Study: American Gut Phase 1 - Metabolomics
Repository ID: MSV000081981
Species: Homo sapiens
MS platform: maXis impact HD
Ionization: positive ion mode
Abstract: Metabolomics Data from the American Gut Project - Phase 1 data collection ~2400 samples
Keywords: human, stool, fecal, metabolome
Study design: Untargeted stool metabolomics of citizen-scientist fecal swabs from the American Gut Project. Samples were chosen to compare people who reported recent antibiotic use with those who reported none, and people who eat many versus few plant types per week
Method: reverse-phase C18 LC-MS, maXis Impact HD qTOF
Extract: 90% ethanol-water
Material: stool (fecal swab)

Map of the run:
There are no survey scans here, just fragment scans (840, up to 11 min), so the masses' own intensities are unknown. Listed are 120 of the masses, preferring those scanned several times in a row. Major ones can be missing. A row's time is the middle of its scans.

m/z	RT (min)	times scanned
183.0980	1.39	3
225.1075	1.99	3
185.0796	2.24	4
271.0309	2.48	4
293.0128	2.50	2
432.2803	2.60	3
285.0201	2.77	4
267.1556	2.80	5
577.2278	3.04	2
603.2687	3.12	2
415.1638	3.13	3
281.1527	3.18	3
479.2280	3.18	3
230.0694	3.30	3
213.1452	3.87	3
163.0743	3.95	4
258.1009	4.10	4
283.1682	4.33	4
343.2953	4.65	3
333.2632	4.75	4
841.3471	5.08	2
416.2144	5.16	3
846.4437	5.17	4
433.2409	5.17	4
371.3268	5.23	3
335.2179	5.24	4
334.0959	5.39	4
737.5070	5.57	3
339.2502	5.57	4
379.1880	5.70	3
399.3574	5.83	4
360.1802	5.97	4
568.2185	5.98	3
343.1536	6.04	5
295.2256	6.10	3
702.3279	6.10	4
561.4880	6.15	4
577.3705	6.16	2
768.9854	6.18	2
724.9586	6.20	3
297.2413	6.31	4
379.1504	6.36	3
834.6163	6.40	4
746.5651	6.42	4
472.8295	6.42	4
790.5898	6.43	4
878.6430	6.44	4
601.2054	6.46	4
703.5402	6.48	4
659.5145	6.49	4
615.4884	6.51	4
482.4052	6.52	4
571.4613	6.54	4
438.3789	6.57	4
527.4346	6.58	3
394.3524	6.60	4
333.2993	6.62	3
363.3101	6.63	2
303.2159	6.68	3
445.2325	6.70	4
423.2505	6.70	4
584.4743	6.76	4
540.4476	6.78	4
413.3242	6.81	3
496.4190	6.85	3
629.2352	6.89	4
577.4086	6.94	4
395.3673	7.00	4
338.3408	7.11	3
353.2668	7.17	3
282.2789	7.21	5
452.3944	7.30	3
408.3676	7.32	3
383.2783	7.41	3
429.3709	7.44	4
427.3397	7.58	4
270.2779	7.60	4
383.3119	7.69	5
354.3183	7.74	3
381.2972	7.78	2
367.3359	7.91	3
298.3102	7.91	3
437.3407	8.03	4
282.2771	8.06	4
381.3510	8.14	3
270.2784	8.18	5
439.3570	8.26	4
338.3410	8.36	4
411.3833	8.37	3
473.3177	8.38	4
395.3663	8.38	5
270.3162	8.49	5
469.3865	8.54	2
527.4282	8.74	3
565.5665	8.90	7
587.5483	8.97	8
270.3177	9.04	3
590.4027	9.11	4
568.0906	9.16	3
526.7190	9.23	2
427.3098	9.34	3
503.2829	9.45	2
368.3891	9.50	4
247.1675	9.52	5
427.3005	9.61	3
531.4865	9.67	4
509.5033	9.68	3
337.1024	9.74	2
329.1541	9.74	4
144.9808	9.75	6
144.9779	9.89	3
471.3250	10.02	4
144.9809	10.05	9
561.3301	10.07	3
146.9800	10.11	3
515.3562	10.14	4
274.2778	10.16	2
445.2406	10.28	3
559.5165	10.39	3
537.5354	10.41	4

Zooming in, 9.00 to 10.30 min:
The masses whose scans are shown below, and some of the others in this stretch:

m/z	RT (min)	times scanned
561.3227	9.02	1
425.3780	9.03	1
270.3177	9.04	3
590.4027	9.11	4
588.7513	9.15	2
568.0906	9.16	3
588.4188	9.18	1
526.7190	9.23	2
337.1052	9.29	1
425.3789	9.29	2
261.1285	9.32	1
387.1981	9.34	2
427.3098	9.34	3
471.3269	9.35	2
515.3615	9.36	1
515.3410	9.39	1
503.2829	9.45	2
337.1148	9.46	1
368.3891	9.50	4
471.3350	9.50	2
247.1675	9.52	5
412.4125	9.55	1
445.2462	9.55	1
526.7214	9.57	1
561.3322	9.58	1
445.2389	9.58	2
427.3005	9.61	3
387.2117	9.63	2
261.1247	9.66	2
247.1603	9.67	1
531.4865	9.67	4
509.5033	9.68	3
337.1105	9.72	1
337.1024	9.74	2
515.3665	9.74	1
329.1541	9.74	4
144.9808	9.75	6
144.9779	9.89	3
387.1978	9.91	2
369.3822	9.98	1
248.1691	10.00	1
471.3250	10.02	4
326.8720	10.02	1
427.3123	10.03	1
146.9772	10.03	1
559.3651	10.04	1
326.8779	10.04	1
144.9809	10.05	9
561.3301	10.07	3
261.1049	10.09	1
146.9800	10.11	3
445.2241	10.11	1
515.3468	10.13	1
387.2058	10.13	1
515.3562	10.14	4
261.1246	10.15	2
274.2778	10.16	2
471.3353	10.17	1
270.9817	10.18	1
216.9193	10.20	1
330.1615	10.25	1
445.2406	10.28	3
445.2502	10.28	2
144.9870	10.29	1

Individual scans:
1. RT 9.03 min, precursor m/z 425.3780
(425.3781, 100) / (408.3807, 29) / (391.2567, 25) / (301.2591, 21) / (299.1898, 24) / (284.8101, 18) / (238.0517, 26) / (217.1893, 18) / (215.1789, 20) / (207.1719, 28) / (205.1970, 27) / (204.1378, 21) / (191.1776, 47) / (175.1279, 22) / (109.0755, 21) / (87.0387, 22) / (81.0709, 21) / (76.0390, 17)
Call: Best ion formula, uncertain: C30H49O+. A better scan would help confirm this. Some main peaks are unassigned, so the spectrum may be mixed.

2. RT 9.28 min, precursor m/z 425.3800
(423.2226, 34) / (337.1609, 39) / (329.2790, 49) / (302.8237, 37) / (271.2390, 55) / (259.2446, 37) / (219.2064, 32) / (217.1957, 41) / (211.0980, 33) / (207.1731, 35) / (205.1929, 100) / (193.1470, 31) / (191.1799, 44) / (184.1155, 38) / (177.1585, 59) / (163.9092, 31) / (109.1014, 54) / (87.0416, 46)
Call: Fragments with one fitting formula: 109.1014 C8H13+.

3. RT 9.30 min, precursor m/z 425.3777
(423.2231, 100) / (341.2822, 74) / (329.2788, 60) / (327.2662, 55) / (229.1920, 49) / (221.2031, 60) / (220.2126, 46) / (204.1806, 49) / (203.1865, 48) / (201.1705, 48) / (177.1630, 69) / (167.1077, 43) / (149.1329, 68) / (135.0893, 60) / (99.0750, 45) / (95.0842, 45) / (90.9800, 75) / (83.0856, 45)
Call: Best ion formula, uncertain: C30H49O+. Some main peaks are unassigned, so the spectrum may be mixed.

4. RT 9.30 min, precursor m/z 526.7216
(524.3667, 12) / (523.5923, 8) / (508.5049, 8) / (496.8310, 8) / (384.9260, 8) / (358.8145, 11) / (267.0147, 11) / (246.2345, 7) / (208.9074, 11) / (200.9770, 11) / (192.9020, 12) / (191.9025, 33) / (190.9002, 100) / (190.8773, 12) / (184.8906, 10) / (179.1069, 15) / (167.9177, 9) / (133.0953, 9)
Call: Likely inorganic or metal-containing ion. (p = 0.65)

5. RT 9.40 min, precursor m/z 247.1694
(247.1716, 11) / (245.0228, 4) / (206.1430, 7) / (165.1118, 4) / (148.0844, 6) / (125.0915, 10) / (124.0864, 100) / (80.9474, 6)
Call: Best ion formula, uncertain: C16H23O2+. A better scan would help confirm this. Some main peaks are unassigned, so the spectrum may be mixed.

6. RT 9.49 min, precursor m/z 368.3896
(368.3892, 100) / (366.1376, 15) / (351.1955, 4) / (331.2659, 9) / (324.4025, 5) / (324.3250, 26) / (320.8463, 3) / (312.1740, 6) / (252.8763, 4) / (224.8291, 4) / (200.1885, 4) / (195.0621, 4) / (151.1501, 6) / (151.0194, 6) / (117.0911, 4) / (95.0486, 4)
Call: The ion is C24H50NO+. A better scan would help confirm this.

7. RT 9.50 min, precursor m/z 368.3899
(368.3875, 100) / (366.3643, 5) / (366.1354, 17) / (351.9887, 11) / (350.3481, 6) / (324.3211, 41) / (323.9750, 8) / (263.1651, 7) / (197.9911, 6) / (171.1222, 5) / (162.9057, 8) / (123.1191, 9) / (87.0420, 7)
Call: The ion is C24H50NO+. A better scan would help confirm this.

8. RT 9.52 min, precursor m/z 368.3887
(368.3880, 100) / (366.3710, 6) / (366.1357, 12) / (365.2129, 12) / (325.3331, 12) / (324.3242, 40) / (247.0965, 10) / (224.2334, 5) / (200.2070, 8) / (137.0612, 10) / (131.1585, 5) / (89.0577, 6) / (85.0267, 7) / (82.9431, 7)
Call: The ion is C24H50NO+.

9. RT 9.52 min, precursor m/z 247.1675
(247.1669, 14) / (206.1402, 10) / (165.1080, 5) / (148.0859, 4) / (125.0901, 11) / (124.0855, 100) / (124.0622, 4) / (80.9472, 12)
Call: The ion is C12H19N6+. A better scan would help confirm this.

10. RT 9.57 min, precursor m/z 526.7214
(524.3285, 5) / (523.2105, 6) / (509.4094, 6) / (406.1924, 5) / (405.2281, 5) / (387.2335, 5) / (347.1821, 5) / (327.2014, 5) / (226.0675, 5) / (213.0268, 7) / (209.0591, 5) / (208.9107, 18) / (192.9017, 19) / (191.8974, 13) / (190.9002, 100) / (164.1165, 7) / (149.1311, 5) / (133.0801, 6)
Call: Likely inorganic or metal-containing ion. (p = 0.80)

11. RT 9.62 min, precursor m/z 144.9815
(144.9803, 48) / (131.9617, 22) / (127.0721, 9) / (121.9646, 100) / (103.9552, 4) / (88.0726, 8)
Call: Likely inorganic or metal-containing ion. (p = 0.80)

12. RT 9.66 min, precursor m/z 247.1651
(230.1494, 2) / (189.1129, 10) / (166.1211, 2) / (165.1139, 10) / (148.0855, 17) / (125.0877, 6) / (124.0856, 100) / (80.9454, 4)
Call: Best ion formula, uncertain: C12H19N6+. A better scan would help confirm this.

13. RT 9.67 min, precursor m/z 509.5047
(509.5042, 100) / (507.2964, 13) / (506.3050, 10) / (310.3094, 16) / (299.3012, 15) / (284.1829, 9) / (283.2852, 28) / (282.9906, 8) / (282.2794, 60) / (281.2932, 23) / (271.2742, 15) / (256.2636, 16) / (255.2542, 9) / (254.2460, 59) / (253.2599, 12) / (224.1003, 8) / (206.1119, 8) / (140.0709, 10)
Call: Best ion formula, uncertain: C32H65N2O2+. A better scan would help confirm this. (p = 0.77).
Candidates for C32H64N2O2 [M+H]+, with the chance of each: N-[2-(tetradecanoylamino)ethyl]hexadecanamide, CCCCCCCCCCCCCCCC(=O)NCCNC(=O)CCCCCCCCCCCCC: 11%; N-[4-(tetradecanoylamino)butyl]tetradecanamide, CCCCCCCCCCCCCC(=O)NCCCCNC(=O)CCCCCCCCCCCCC: 3%; not listed: 86%
Fragment ions: 509.5042 = precursor; 310.3094 = C20H40NO+; 282.2794 = C18H36NO+; 281.2932 = C18H37N2+; 271.2742 = C16H35N2O+; 256.2636 = C16H34NO+; 254.2460 = C16H32NO+; 140.0709 = C7H10NO2+

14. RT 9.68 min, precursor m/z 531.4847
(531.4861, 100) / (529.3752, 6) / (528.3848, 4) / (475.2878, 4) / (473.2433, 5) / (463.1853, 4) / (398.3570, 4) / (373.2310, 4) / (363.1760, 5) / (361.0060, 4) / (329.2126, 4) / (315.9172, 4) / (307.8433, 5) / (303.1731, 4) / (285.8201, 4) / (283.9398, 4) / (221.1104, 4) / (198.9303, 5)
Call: Best ion formula, uncertain: C32H64N2NaO2+. Another ion of the same compound would help confirm this.

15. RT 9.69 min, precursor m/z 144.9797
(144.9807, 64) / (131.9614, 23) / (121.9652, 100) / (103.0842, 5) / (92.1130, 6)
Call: Likely inorganic or metal-containing ion. (p = 0.80)

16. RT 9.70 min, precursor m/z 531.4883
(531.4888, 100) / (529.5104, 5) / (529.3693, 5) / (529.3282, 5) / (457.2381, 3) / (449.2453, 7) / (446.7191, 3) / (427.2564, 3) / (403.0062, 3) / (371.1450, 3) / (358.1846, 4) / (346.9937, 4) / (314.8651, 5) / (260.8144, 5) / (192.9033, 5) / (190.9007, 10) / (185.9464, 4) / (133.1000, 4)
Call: Best ion formula, uncertain: C32H64N2NaO2+. Another ion of the same compound would help confirm this.

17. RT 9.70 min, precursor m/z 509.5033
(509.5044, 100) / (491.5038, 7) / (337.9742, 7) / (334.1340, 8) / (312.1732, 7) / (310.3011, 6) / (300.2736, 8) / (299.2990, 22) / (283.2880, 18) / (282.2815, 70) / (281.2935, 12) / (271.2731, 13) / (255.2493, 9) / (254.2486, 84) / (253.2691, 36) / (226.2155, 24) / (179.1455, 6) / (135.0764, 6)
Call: Best ion formula, uncertain: C32H65N2O2+. A better scan would help confirm this. (p = 0.77).
Candidates for C32H64N2O2 [M+H]+, with the chance of each: N-[2-(tetradecanoylamino)ethyl]hexadecanamide, CCCCCCCCCCCCCCCC(=O)NCCNC(=O)CCCCCCCCCCCCC: 11%; N-[4-(tetradecanoylamino)butyl]tetradecanamide, CCCCCCCCCCCCCC(=O)NCCCCNC(=O)CCCCCCCCCCCCC: 3%; not listed: 86%
Fragment ions: 509.5044 = precursor; 281.2935 = C18H37N2+; 271.2731 = C16H35N2O+; 254.2486 = C16H32NO+; 226.2155 = C14H28NO+

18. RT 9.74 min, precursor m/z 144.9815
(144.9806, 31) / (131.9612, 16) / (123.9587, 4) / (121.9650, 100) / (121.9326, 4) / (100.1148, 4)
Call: Likely inorganic or metal-containing ion. (p = 0.80)

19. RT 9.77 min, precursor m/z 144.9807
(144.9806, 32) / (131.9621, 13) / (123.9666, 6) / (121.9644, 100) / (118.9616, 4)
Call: Likely inorganic or metal-containing ion. (p = 0.80)

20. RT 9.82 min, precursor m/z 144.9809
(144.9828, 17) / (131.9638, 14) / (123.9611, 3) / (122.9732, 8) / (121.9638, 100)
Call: Likely inorganic or metal-containing ion. (p = 0.80)

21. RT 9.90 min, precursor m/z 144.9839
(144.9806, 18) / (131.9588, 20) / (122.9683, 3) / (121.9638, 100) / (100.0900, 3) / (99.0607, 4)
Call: Best ion formula, uncertain: C5H2N2NaS+. A better scan would help confirm this. Some main peaks are unassigned, so the spectrum may be mixed.

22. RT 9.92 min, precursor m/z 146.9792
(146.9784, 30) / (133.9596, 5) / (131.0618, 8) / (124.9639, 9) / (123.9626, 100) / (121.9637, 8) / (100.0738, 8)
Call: Likely inorganic or metal-containing ion. (p = 0.80)

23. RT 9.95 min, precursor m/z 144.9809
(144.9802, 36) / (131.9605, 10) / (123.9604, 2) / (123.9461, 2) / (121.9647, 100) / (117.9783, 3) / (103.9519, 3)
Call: Likely inorganic or metal-containing ion. (p = 0.80)

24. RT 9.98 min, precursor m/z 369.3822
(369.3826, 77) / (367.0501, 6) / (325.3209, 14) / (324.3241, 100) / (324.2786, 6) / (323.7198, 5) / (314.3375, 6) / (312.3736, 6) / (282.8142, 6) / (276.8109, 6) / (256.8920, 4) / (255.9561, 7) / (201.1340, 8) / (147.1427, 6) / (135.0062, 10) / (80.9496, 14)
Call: Losses from the precursor: C2H7N to 324.3241. Ranked ion formulas (unconfirmed): C23H49N2O+ 0.09.

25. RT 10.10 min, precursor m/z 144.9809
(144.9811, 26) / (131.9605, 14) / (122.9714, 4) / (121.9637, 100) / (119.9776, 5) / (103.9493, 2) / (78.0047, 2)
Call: Likely inorganic or metal-containing ion. (p = 0.80)

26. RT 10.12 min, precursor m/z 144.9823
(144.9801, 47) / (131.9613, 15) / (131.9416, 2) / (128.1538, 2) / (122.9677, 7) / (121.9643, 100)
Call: Likely inorganic or metal-containing ion. (p = 0.80)

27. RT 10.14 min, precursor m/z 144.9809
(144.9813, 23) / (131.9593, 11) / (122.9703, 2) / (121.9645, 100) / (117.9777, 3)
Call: Likely inorganic or metal-containing ion. (p = 0.80)

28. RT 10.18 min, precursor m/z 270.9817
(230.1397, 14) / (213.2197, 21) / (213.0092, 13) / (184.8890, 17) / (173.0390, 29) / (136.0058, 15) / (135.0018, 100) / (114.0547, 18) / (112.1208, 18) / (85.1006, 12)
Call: No annotation.

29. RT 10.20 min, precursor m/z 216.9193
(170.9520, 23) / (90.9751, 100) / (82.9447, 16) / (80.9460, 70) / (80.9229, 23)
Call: Likely inorganic or metal-containing ion. (p = 0.65)

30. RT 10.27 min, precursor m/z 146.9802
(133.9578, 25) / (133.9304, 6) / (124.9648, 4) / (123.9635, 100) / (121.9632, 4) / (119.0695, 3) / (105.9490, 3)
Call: Likely inorganic or metal-containing ion. (p = 0.80)

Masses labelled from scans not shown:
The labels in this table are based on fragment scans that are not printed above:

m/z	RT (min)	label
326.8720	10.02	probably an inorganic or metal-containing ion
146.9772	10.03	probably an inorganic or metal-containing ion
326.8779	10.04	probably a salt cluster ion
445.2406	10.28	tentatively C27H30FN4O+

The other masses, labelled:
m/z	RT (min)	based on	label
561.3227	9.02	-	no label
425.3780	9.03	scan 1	tentatively C30H49O+ (the spectrum may be mixed)
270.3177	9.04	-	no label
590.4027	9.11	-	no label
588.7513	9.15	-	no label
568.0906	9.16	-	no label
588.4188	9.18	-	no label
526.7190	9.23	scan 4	probably an inorganic or metal-containing ion
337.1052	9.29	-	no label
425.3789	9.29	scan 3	tentatively C30H49O+ (the spectrum may be mixed)
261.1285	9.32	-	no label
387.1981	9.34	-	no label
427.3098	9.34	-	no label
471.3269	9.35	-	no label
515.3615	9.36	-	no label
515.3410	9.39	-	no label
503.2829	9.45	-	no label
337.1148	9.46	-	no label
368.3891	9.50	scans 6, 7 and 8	probably C24H50NO+
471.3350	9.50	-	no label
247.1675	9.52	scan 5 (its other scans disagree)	tentatively C16H23O2+ (the spectrum may be mixed)
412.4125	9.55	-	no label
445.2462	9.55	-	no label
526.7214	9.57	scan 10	probably an inorganic or metal-containing ion
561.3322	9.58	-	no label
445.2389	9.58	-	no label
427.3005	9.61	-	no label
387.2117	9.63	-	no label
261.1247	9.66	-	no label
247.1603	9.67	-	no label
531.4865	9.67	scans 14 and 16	tentatively C32H64N2NaO2+
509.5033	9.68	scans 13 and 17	tentatively C32H65N2O2+
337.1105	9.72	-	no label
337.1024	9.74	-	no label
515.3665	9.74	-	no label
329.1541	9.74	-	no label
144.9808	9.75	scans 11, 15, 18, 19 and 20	probably an inorganic or metal-containing ion
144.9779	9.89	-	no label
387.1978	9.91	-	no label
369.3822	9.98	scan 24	no label
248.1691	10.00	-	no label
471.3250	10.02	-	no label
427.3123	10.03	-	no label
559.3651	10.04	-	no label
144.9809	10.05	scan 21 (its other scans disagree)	tentatively C5H2N2NaS+ (the spectrum may be mixed)
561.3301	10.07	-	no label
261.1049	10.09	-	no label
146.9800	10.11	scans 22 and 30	probably an inorganic or metal-containing ion
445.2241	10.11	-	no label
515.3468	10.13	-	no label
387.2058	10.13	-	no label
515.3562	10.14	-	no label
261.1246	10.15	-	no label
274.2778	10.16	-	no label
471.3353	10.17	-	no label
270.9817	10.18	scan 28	no label
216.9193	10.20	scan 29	probably an inorganic or metal-containing ion
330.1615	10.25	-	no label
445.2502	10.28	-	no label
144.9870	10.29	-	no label